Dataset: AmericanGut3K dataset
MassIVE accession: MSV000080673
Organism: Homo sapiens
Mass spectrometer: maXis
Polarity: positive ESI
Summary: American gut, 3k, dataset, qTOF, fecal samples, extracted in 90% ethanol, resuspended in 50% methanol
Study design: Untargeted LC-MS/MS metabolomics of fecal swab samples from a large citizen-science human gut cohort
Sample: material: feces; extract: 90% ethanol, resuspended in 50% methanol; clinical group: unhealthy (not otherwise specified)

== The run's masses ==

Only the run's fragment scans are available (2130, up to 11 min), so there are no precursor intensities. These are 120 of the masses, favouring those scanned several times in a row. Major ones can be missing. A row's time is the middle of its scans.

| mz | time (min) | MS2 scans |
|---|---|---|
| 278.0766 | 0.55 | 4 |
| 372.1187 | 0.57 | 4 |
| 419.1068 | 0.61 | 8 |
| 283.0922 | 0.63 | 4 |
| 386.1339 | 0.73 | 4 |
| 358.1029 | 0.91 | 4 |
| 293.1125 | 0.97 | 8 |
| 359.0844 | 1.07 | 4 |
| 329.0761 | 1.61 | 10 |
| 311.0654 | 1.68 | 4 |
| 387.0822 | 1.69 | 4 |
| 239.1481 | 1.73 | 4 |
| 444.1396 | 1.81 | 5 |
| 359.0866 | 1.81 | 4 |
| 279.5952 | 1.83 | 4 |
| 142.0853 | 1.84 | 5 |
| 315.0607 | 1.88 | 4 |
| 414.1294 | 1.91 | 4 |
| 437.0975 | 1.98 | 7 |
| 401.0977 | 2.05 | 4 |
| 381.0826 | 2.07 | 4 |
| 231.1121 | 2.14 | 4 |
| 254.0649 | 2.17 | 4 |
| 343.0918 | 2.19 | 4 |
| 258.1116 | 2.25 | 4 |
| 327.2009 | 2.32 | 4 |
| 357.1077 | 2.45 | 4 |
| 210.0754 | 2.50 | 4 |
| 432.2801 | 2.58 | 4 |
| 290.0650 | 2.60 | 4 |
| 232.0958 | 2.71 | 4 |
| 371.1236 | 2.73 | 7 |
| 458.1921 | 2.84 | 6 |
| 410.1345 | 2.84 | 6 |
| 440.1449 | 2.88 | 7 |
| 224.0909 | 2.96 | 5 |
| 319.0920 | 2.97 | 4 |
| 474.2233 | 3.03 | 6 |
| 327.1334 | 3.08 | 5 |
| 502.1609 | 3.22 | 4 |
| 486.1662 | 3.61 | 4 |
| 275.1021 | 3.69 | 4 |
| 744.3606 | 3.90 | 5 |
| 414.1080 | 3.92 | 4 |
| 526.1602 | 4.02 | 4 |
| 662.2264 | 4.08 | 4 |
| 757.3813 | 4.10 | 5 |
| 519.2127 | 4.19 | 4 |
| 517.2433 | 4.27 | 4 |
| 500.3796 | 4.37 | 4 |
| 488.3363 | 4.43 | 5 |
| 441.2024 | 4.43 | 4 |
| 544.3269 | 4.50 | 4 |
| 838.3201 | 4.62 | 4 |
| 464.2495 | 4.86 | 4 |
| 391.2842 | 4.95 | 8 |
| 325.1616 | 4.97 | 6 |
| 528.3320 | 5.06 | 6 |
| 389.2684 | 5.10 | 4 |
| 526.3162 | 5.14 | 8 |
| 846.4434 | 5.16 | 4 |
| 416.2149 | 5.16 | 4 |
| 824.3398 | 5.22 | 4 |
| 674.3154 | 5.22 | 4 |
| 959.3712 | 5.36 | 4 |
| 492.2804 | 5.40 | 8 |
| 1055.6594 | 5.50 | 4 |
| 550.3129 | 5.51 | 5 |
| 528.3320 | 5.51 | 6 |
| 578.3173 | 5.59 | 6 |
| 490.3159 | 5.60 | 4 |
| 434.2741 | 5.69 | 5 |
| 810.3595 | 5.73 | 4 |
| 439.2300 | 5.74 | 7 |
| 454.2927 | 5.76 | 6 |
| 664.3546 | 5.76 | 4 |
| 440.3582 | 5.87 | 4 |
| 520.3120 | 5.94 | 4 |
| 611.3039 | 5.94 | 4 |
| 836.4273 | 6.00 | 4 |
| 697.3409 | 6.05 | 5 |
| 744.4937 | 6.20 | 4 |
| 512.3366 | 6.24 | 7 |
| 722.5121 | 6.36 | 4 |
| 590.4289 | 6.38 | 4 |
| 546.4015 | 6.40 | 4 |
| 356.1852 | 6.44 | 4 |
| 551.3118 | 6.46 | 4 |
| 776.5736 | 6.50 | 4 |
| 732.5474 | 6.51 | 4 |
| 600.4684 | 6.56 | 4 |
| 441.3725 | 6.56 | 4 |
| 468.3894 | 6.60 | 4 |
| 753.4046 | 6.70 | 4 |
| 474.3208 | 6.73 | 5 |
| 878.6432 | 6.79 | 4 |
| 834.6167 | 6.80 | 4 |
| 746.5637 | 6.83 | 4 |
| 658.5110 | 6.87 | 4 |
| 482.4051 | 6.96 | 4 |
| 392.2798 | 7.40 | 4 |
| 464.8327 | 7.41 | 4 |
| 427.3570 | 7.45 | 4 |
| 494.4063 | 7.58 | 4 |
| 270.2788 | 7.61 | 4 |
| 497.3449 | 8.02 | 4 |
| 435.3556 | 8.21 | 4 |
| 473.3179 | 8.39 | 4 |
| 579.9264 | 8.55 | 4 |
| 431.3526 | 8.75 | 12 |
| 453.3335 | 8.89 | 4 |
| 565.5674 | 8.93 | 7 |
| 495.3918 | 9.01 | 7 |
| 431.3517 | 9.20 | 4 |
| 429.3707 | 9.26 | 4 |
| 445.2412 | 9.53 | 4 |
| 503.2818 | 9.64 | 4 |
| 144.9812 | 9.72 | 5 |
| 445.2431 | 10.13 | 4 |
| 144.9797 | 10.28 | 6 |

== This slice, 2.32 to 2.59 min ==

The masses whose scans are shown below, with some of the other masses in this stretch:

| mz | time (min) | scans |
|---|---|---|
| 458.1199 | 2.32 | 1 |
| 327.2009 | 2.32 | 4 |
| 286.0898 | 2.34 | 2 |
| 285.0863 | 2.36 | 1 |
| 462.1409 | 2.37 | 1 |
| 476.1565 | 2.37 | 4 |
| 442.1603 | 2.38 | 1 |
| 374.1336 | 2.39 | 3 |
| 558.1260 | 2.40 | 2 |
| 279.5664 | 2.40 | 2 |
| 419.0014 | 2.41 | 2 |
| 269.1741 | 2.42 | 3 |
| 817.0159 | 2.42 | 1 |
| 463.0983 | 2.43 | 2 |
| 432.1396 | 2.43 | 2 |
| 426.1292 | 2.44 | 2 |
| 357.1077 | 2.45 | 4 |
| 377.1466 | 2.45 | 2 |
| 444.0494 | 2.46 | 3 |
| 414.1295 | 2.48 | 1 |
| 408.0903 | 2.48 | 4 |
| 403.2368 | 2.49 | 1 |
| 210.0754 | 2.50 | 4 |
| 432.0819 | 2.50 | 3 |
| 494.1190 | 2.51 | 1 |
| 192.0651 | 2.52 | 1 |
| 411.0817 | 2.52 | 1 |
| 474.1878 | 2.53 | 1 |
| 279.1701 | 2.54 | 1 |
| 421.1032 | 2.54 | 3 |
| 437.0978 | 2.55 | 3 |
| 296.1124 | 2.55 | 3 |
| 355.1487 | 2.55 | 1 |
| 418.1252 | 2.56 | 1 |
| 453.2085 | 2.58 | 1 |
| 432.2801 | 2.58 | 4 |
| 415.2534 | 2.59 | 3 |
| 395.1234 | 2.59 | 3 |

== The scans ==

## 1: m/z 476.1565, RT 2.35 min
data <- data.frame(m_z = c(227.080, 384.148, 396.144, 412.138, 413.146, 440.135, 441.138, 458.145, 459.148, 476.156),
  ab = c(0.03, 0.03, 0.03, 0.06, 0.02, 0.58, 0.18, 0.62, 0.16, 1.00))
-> Formula candidates: C27H21F3N3O2+ 0.27. Precursor loses H2O to 458.145, 2 H2O to 440.135.

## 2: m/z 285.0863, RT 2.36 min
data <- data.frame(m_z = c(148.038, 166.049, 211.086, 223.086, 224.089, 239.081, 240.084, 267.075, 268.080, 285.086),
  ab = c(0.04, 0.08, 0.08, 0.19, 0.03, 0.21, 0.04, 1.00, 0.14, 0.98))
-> Likely formula C15H12N2O4 ([M+H]+, ion C15H13N2O4+).
Assigned peaks: m/z 148.038 C8H6NO2+; m/z 166.049 C8H8NO3+; m/z 211.086 C13H11N2O+; m/z 223.086 C14H11N2O+; m/z 239.081 C14H11N2O2+; m/z 267.075 C15H11N2O3+; m/z 285.086 C15H13N2O4+ precursor
Chance of each structure for C15H12N2O4 [M+H]+: Cc1ncc(CO)c(-c2nc3ccccc3c(=O)o2)c1O (in silico), p=0.07; Griseoluteic acid, COc1ccc(CO)c2nc3cccc(C(=O)O)c3nc12, p=0.04; something else, p=0.89

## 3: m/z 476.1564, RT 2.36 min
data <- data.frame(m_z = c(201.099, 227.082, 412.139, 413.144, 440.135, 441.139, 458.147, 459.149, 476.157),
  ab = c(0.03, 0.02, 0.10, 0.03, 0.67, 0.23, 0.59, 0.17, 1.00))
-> Precursor loses H2O to 458.147, 2 H2O to 440.135, CH2O2 + H2O to 412.139.

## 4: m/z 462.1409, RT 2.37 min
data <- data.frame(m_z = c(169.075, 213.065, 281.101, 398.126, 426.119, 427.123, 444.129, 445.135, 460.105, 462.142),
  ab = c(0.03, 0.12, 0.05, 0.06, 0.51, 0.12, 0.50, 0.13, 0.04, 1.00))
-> Best ion formula, uncertain: C23H20N5O6+.
Assigned peaks: m/z 169.075 C11H9N2+; m/z 213.065 C12H9N2O2+; m/z 398.126 C22H16N5O3+; m/z 426.119 C23H16N5O4+; m/z 444.129 C23H18N5O5+; m/z 445.135 C23H19N5O5+•; m/z 462.142 C23H20N5O6+ precursor

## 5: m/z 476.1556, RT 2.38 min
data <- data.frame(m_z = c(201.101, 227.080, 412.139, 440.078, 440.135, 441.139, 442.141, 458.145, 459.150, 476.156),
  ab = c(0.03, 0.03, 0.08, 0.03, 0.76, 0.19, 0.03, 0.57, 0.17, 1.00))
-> Level 4: C23H26NO10+.
Assigned peaks: m/z 412.139 C22H22NO7+; m/z 440.135 C23H22NO8+; m/z 458.145 C23H24NO9+; m/z 476.156 C23H26NO10+ precursor

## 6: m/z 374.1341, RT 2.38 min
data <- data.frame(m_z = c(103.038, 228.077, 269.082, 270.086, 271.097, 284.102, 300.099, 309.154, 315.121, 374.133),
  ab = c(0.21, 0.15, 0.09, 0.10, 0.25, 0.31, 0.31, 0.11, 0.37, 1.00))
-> Best ion formula, uncertain: C18H20N3O6+. This ion alone may not settle the call.
Assigned peaks: m/z 228.077 C12H10N3O2+; m/z 269.082 C16H13O4+; m/z 270.086 C14H12N3O3+; m/z 271.097 C16H15O4+; m/z 284.102 C15H14N3O3+; m/z 374.133 C18H20N3O6+ precursor

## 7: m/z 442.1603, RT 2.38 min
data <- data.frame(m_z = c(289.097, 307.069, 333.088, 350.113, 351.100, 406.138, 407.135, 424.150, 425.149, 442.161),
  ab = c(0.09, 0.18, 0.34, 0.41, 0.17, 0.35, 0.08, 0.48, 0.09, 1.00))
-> C20H21FN7O4+ fits the precursor's mass; [M+H]+ of C20H20FN7O4. Structure not assigned.
Assigned peaks: m/z 351.100 C17H12FN6O2+; m/z 406.138 C20H18N6O4+•; m/z 424.150 C20H19FN7O3+; m/z 442.161 C20H21FN7O4+ precursor

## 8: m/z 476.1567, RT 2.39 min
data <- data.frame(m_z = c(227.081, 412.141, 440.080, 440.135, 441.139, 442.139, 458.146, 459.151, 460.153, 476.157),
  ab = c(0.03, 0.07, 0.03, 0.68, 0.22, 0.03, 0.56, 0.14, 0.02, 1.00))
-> Precursor loses H2O to 458.146, 2 H2O to 440.135, CH2O2 + H2O to 412.141.

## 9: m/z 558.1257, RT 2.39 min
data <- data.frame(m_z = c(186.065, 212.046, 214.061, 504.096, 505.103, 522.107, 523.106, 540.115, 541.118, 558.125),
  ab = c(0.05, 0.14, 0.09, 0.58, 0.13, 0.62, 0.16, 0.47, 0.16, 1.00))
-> Formula candidates: C30H19F3N3O5+ 0.23. Precursor loses H2O to 540.115, 3 H2O to 504.096.

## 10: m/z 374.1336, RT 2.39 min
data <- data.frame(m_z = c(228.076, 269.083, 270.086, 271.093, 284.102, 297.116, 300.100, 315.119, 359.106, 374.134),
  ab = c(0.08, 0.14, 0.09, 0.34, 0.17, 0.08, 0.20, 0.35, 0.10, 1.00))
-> Best ion formula, uncertain: C18H20N3O6+. This ion alone may not settle the call.
Assigned peaks: m/z 228.076 C12H10N3O2+; m/z 270.086 C14H12N3O3+; m/z 271.093 C11H15N2O6+; m/z 284.102 C15H14N3O3+; m/z 300.100 C17H16O5+•; m/z 315.119 C16H17N3O4+•; m/z 374.134 C18H20N3O6+ precursor

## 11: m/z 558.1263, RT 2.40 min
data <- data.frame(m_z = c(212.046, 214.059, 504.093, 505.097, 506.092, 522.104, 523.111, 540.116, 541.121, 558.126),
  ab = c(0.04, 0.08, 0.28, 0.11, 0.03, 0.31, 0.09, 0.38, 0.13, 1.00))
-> Formula candidates: C18H30N3O13P2+ 0.12. Precursor loses H2O to 540.116, 2 H2O to 522.104, 3 H2O to 504.093.

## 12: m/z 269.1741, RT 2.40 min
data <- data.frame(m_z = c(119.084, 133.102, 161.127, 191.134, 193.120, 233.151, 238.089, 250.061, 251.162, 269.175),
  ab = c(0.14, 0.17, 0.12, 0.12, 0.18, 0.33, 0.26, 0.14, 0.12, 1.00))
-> The ion is C15H25O4+.

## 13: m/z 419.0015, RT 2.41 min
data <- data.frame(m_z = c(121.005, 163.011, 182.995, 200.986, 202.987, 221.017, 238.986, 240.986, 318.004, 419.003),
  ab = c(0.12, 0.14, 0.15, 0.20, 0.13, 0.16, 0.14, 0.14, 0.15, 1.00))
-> Best ion formula, uncertain: C12H19Cl3NaO8+. A better scan would help confirm this.

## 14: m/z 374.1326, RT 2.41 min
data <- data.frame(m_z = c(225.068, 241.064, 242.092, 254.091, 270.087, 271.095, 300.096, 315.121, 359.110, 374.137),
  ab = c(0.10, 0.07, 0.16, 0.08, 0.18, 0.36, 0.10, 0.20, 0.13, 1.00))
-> Formula candidates: C16H19F3N3O4+ 0.18; C18H20N3O6+ 0.17.

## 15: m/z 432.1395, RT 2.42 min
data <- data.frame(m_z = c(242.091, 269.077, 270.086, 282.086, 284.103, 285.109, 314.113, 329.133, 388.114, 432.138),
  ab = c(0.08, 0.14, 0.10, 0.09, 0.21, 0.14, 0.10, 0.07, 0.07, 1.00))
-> Formula candidates: C20H22N3O8+ 0.29. Precursor loses C6H10O5 to 270.086.

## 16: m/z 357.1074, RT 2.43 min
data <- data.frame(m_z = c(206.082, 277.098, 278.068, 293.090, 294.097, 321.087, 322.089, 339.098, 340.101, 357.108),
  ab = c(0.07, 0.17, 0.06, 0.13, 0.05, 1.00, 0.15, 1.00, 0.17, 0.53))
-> Likely formula C18H16N2O6 ([M+H]+, ion C18H17N2O6+).
Assigned peaks: m/z 206.082 C11H12NO3+; m/z 277.098 C17H13N2O2+; m/z 293.090 C17H13N2O3+; m/z 321.087 C18H13N2O4+; m/z 339.098 C18H15N2O5+
Chance of each structure for C18H16N2O6 [M+H]+: minocromil, CCCc1c2nc(C(=O)O)cc(NC)c2cc2c(=O)cc(C(=O)O)oc12, p=0.06; CC1(C)C=Cc2cc(-c3c(C(=O)O)c(N)[nH]c(=O)c3C(=O)O)ccc2O1, p=0.03; CCCCc1cc2c(=O)cc(C(=O)O)[nH]c2c2c(=O)cc(C(=O)O)[nH]c12, p=0.03; something else, p=0.88

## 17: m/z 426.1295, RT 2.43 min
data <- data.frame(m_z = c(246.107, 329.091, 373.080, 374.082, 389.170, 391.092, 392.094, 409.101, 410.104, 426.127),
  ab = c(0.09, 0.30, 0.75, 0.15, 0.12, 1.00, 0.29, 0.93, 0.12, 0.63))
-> Formula candidates: C21H20N3O7+ 0.83; C16H25N3NaO7S+ 0.08. If C21H20N3O7+: fragments: 409.101 C21H17N2O7+, 391.092 C21H15N2O6+, 373.080 C21H13N2O5+, 329.091 C20H13N2O3+. Precursor loses NH3 to 409.101, H2O + NH3 to 391.092.

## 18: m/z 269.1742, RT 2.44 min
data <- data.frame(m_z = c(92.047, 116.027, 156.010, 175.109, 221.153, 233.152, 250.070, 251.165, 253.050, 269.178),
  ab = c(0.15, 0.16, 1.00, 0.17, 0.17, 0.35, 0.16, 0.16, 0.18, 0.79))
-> Precursor loses 2 H2O to 233.152.

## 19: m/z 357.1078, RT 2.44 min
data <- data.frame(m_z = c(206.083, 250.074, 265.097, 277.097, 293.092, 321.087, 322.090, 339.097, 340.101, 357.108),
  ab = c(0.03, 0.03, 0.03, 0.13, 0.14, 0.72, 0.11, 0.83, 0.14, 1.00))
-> Likely formula C18H16N2O6 ([M+H]+, ion C18H17N2O6+).
Assigned peaks: m/z 277.097 C17H13N2O2+; m/z 293.092 C17H13N2O3+; m/z 321.087 C18H13N2O4+; m/z 339.097 C18H15N2O5+; m/z 357.108 C18H17N2O6+ precursor
Chance of each structure for C18H16N2O6 [M+H]+: minocromil, CCCc1c2nc(C(=O)O)cc(NC)c2cc2c(=O)cc(C(=O)O)oc12, p=0.06; CC1(C)C=Cc2cc(-c3c(C(=O)O)c(N)[nH]c(=O)c3C(=O)O)ccc2O1, p=0.03; CCCCc1cc2c(=O)cc(C(=O)O)[nH]c2c2c(=O)cc(C(=O)O)[nH]c12, p=0.03; something else, p=0.88

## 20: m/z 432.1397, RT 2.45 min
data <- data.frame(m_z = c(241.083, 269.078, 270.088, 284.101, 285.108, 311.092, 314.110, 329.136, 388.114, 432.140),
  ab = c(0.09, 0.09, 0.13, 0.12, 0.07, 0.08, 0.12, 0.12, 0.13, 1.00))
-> Formula candidates: C21H26N3O3S2+ 0.12. Precursor loses C6H10O5 to 270.088.

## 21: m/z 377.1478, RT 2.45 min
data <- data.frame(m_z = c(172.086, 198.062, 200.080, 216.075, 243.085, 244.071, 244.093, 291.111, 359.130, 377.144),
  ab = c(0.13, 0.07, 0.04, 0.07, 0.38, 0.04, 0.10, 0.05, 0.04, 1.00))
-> Tentatively Riboflavin, Cc1cc2nc3c(=O)[nH]c(=O)nc-3n(CC(O)C(O)C(O)CO)c2cc1C (C17H20N4O6, [M+H]+). A better scan would help confirm this.
Assigned peaks: m/z 172.086 C10H10N3+; m/z 198.062 C8H10N2O4+•; m/z 200.080 C11H10N3O+; m/z 216.075 C8H12N2O5+•; m/z 243.085 C11H15O6+; m/z 244.071 C12H10N3O3+; m/z 244.093 C9H14N3O5+; m/z 291.111 C15H17NO5+•; m/z 377.144 C17H21N4O6+ precursor
Chance of each structure for C17H20N4O6 [M+H]+: Riboflavin, Cc1cc2nc3c(=O)[nH]c(=O)nc-3n(CC(O)C(O)C(O)CO)c2cc1C, p=0.65; Cc1cc2nc(-c3nnco3)c(=O)n(CC(O)C(O)C(O)CO)c2cc1C, p=0.09; Cc1cc2nc3[nH]c(=O)n(CC(O)C(O)C(O)CO)c(=O)c3nc2cc1C, p=0.05; Cc1cccc2c1nc1c(=O)n(C)c(=O)nc-1n2CC(O)C(O)C(O)CO, p=0.04; something else, p=0.17

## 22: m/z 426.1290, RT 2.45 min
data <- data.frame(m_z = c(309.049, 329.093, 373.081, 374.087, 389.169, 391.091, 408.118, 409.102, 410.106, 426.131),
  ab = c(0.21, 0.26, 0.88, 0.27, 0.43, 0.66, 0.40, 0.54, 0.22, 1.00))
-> Formula candidates: C19H19F3N3O5+ 0.71; C18H26ClNNaO7+ 0.26. The first would be C19H18F3N3O5 as [M+H]+. If C19H19F3N3O5+: assigned ions: 409.102 C19H16F3N2O5+, 408.118 C19H17F3N3O4+, 391.091 C19H14F3N2O4+, 373.081 C19H12F3N2O3+, 309.049 C14H8F3N2O3+. Precursor loses NH3 to 409.102, H2O to 408.118, H2O + NH3 to 391.091.

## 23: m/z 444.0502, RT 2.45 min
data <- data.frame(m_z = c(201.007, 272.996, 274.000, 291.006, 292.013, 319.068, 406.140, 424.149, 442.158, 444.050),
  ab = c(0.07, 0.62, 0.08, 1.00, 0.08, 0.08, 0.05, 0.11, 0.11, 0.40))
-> Formula candidates: C18H19ClNO8S+ 0.20; C19H14N3O8S+ 0.09.

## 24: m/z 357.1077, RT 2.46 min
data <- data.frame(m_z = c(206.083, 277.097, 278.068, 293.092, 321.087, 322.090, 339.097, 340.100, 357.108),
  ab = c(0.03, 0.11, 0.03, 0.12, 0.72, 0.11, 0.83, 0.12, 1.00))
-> Likely formula C18H16N2O6 ([M+H]+, ion C18H17N2O6+).
Assigned peaks: m/z 277.097 C17H13N2O2+; m/z 293.092 C17H13N2O3+; m/z 321.087 C18H13N2O4+; m/z 339.097 C18H15N2O5+; m/z 357.108 C18H17N2O6+ precursor
Chance of each structure for C18H16N2O6 [M+H]+: minocromil, CCCc1c2nc(C(=O)O)cc(NC)c2cc2c(=O)cc(C(=O)O)oc12, p=0.06; CC1(C)C=Cc2cc(-c3c(C(=O)O)c(N)[nH]c(=O)c3C(=O)O)ccc2O1, p=0.03; CCCCc1cc2c(=O)cc(C(=O)O)[nH]c2c2c(=O)cc(C(=O)O)[nH]c12, p=0.03; something else, p=0.88

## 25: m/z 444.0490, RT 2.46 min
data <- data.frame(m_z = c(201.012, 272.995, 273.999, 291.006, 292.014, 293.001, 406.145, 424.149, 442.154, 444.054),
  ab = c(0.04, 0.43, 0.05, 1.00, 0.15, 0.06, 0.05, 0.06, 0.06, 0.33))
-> Formula candidates: C18H19ClNO8S+ 0.10.

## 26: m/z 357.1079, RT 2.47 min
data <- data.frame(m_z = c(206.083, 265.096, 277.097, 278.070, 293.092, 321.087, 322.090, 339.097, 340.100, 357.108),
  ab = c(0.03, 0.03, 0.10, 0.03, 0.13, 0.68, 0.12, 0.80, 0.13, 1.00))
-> Likely formula C18H16N2O6 ([M+H]+, ion C18H17N2O6+).
Assigned peaks: m/z 277.097 C17H13N2O2+; m/z 293.092 C17H13N2O3+; m/z 321.087 C18H13N2O4+; m/z 339.097 C18H15N2O5+; m/z 357.108 C18H17N2O6+ precursor
Chance of each structure for C18H16N2O6 [M+H]+: minocromil, CCCc1c2nc(C(=O)O)cc(NC)c2cc2c(=O)cc(C(=O)O)oc12, p=0.06; CC1(C)C=Cc2cc(-c3c(C(=O)O)c(N)[nH]c(=O)c3C(=O)O)ccc2O1, p=0.03; CCCCc1cc2c(=O)cc(C(=O)O)[nH]c2c2c(=O)cc(C(=O)O)[nH]c12, p=0.03; something else, p=0.88

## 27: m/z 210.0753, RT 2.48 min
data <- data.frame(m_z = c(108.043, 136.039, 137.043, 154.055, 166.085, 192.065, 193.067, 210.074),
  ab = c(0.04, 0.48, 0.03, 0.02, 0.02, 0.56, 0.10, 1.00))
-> [M+H]+ of C10H11NO4, probably 2-hydroxy-5-(propanoylamino)benzoic acid, CCC(=O)Nc1ccc(O)c(C(=O)O)c1. Likely class: Benzene and substituted derivatives.
Assigned peaks: m/z 108.043 C6H6NO+; m/z 136.039 C7H6NO2+; m/z 192.065 C10H10NO3+; m/z 210.074 C10H12NO4+ precursor
Chance of each structure for C10H11NO4 [M+H]+: 2-hydroxy-5-(propanoylamino)benzoic acid, CCC(=O)Nc1ccc(O)c(C(=O)O)c1, p=0.77; something else, p=0.23

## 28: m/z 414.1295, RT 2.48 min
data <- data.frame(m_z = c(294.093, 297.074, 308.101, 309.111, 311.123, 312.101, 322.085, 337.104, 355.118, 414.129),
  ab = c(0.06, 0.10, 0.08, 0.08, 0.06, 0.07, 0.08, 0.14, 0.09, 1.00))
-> Unknown.

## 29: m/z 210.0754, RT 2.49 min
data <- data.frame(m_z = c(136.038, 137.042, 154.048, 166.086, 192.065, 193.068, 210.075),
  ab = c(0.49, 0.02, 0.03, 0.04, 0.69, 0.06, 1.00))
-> [M+H]+ of C10H11NO4, probably 2-hydroxy-5-(propanoylamino)benzoic acid, CCC(=O)Nc1ccc(O)c(C(=O)O)c1. Likely class: Benzene and substituted derivatives.
Assigned peaks: m/z 136.038 C7H6NO2+; m/z 166.086 C9H12NO2+; m/z 192.065 C10H10NO3+; m/z 210.075 C10H12NO4+ precursor
Chance of each structure for C10H11NO4 [M+H]+: 2-hydroxy-5-(propanoylamino)benzoic acid, CCC(=O)Nc1ccc(O)c(C(=O)O)c1, p=0.75; 5-amino-2-hydroxy-3-propanoylbenzoic acid, CCC(=O)c1cc(N)cc(C(=O)O)c1O, p=0.05; something else, p=0.20

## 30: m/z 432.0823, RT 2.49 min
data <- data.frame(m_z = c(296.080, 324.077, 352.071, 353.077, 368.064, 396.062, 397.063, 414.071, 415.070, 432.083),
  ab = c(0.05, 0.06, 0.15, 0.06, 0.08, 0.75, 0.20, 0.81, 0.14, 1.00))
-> Precursor loses H2O to 414.071, 2 H2O to 396.062.

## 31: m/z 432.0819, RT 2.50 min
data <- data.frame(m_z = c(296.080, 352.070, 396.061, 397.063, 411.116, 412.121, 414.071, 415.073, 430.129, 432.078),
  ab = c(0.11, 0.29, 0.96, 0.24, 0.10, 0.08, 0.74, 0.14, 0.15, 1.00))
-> Formula candidates: C20H16F2N3O4S+ 0.25. Precursor loses H2O to 414.071, 2 H2O to 396.061.

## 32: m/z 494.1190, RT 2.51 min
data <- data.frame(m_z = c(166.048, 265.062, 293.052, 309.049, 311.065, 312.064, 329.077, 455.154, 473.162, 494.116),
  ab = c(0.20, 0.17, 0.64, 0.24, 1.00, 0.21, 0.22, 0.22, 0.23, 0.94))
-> Formula candidates: C22H19F3N3O7+ 0.17.

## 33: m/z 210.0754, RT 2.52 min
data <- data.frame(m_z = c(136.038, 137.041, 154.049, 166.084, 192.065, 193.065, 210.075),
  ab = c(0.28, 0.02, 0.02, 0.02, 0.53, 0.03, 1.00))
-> [M+H]+ of C10H11NO4, probably 2-hydroxy-5-(propanoylamino)benzoic acid, CCC(=O)Nc1ccc(O)c(C(=O)O)c1. Likely class: Benzene and substituted derivatives.
Assigned peaks: m/z 136.038 C7H6NO2+; m/z 192.065 C10H10NO3+; m/z 210.075 C10H12NO4+ precursor
Chance of each structure for C10H11NO4 [M+H]+: 2-hydroxy-5-(propanoylamino)benzoic acid, CCC(=O)Nc1ccc(O)c(C(=O)O)c1, p=0.75; 5-amino-2-hydroxy-3-propanoylbenzoic acid, CCC(=O)c1cc(N)cc(C(=O)O)c1O, p=0.05; something else, p=0.20

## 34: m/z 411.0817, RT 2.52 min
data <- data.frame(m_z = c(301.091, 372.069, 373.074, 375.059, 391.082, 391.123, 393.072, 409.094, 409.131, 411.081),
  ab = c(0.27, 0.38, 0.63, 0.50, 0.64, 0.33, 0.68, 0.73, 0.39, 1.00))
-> Precursor loses H2O to 393.072, 2 H2O to 375.059.

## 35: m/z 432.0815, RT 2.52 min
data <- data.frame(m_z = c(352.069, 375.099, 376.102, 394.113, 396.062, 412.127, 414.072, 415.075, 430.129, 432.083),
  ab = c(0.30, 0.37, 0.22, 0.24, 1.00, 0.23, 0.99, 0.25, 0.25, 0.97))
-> Formula candidates: C23H15FN3O3S+ 0.16.

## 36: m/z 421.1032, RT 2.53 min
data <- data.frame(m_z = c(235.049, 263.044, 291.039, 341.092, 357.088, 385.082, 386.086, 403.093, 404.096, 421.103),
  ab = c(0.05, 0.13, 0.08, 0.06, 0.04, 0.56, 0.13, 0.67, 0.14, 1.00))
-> Likely formula C22H16N2O7 ([M+H]+, ion C22H17N2O7+).
Assigned peaks: m/z 341.092 C21H13N2O3+; m/z 357.088 C21H13N2O4+; m/z 385.082 C22H13N2O5+; m/z 403.093 C22H15N2O6+; m/z 421.103 C22H17N2O7+ precursor

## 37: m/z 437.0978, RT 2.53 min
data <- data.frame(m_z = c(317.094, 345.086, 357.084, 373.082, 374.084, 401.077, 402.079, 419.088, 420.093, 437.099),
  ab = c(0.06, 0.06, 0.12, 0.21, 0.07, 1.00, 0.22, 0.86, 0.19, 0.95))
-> Formula candidates: C19H17F3N4O3P+ 0.10. Precursor loses H2O to 419.088, 2 H2O to 401.077, CH2O2 + H2O to 373.082.

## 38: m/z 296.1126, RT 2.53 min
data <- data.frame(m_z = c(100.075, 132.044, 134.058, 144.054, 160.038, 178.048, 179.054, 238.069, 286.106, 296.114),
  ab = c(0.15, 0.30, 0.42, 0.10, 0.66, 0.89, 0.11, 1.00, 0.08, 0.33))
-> Likely formula C14H17NO6 ([M+H]+, ion C14H18NO6+).
Assigned peaks: m/z 100.075 C5H10NO+; m/z 132.044 C8H6NO+; m/z 160.038 C9H6NO2+; m/z 238.069 C11H12NO5+; m/z 296.114 C14H18NO6+ precursor

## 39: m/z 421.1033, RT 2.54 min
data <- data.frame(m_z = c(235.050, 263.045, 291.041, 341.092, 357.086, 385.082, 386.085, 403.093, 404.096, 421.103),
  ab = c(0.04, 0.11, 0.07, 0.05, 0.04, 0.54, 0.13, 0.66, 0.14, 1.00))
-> Likely formula C22H16N2O7 ([M+H]+, ion C22H17N2O7+).
Assigned peaks: m/z 341.092 C21H13N2O3+; m/z 357.086 C21H13N2O4+; m/z 385.082 C22H13N2O5+; m/z 403.093 C22H15N2O6+; m/z 421.103 C22H17N2O7+ precursor

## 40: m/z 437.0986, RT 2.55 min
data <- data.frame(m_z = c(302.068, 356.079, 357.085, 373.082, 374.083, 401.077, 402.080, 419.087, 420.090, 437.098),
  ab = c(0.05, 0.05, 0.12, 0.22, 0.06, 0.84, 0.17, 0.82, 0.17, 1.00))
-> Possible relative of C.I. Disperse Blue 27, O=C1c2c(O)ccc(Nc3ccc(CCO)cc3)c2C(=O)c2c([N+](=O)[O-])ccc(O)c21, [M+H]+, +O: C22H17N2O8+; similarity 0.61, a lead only. Precursor loses H2O to 419.087, 2 H2O to 401.077, CH2O2 + H2O to 373.082.

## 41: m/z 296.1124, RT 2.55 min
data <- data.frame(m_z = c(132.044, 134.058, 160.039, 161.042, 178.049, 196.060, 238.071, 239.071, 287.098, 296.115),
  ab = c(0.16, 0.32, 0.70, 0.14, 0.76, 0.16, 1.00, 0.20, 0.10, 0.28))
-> Likely formula C14H17NO6 ([M+H]+, ion C14H18NO6+).
Assigned peaks: m/z 132.044 C8H6NO+; m/z 160.039 C9H6NO2+; m/z 178.049 C9H8NO3+; m/z 196.060 C9H10NO4+; m/z 238.071 C11H12NO5+; m/z 296.115 C14H18NO6+ precursor

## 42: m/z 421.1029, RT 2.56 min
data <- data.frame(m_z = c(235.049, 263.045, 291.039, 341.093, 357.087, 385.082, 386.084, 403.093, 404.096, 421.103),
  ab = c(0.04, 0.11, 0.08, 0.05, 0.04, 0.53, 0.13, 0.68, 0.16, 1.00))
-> Likely formula C22H16N2O7 ([M+H]+, ion C22H17N2O7+).
Assigned peaks: m/z 341.093 C21H13N2O3+; m/z 357.087 C21H13N2O4+; m/z 385.082 C22H13N2O5+; m/z 403.093 C22H15N2O6+; m/z 421.103 C22H17N2O7+ precursor

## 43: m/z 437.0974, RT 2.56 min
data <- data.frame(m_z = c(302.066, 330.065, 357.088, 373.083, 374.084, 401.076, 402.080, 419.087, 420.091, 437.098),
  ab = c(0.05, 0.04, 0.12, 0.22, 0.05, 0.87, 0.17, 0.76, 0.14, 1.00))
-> Precursor loses H2O to 419.087, 2 H2O to 401.076.

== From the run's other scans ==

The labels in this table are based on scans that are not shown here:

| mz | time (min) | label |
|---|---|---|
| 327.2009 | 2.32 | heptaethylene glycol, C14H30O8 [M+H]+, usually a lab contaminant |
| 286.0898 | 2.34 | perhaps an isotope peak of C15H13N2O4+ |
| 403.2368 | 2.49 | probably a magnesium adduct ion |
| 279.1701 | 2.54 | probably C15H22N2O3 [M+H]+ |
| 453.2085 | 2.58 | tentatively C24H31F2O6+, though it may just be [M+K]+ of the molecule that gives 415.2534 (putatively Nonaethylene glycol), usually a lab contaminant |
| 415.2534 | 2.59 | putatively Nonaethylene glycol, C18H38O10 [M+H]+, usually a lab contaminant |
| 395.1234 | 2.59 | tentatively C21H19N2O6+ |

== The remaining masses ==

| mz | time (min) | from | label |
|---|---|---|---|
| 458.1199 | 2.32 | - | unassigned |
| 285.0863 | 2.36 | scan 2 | probably C15H12N2O4 [M+H]+ |
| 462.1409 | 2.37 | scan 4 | tentatively C23H20N5O6+ |
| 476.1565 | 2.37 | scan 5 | C23H26NO10+ |
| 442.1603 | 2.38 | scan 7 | probably C20H20FN7O4 [M+H]+ |
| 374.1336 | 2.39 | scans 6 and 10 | tentatively C18H20N3O6+ |
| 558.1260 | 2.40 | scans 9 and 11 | unassigned |
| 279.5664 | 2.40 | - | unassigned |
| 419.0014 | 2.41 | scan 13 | tentatively C12H19Cl3NaO8+ |
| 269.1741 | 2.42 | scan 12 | probably C15H25O4+ |
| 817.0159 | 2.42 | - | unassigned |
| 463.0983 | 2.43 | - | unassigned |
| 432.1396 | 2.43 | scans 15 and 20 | unassigned |
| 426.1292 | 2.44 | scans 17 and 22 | unassigned |
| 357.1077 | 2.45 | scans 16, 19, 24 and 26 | probably C18H16N2O6 [M+H]+ |
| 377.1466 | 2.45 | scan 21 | tentatively Riboflavin, C17H20N4O6 [M+H]+ |
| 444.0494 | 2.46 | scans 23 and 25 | unassigned |
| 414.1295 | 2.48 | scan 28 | unassigned |
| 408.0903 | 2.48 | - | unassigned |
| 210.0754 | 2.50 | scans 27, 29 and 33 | likely 2-hydroxy-5-(propanoylamino)benzoic acid, C10H11NO4 [M+H]+ |
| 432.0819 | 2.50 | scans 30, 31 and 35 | unassigned |
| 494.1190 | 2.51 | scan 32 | unassigned |
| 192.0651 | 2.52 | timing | probably [M+H-H2O]+ of the molecule that gives 210.0754 (likely 2-hydroxy-5-(propanoylamino)benzoic acid) |
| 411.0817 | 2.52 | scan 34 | unassigned |
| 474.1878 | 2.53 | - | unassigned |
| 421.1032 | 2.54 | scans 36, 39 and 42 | probably C22H16N2O7 [M+H]+ |
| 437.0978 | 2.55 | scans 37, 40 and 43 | unassigned |
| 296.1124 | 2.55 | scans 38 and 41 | probably C14H17NO6 [M+H]+ |
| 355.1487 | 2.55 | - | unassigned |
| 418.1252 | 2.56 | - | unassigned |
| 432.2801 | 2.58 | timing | probably [M+NH4]+ of the molecule that gives 415.2534 (putatively Nonaethylene glycol), usually a lab contaminant |

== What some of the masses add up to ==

- At 2.50 min, 2 masses probably come from one molecule, likely 2-hydroxy-5-(propanoylamino)benzoic acid (C10H11NO4): 210.0754 [M+H]+ and 192.0651 [M+H-H2O]+.
- At 2.59 min, 2 masses probably come from one molecule, putatively Nonaethylene glycol (C18H38O10), usually a lab contaminant: 415.2534 [M+H]+ and 432.2801 [M+NH4]+.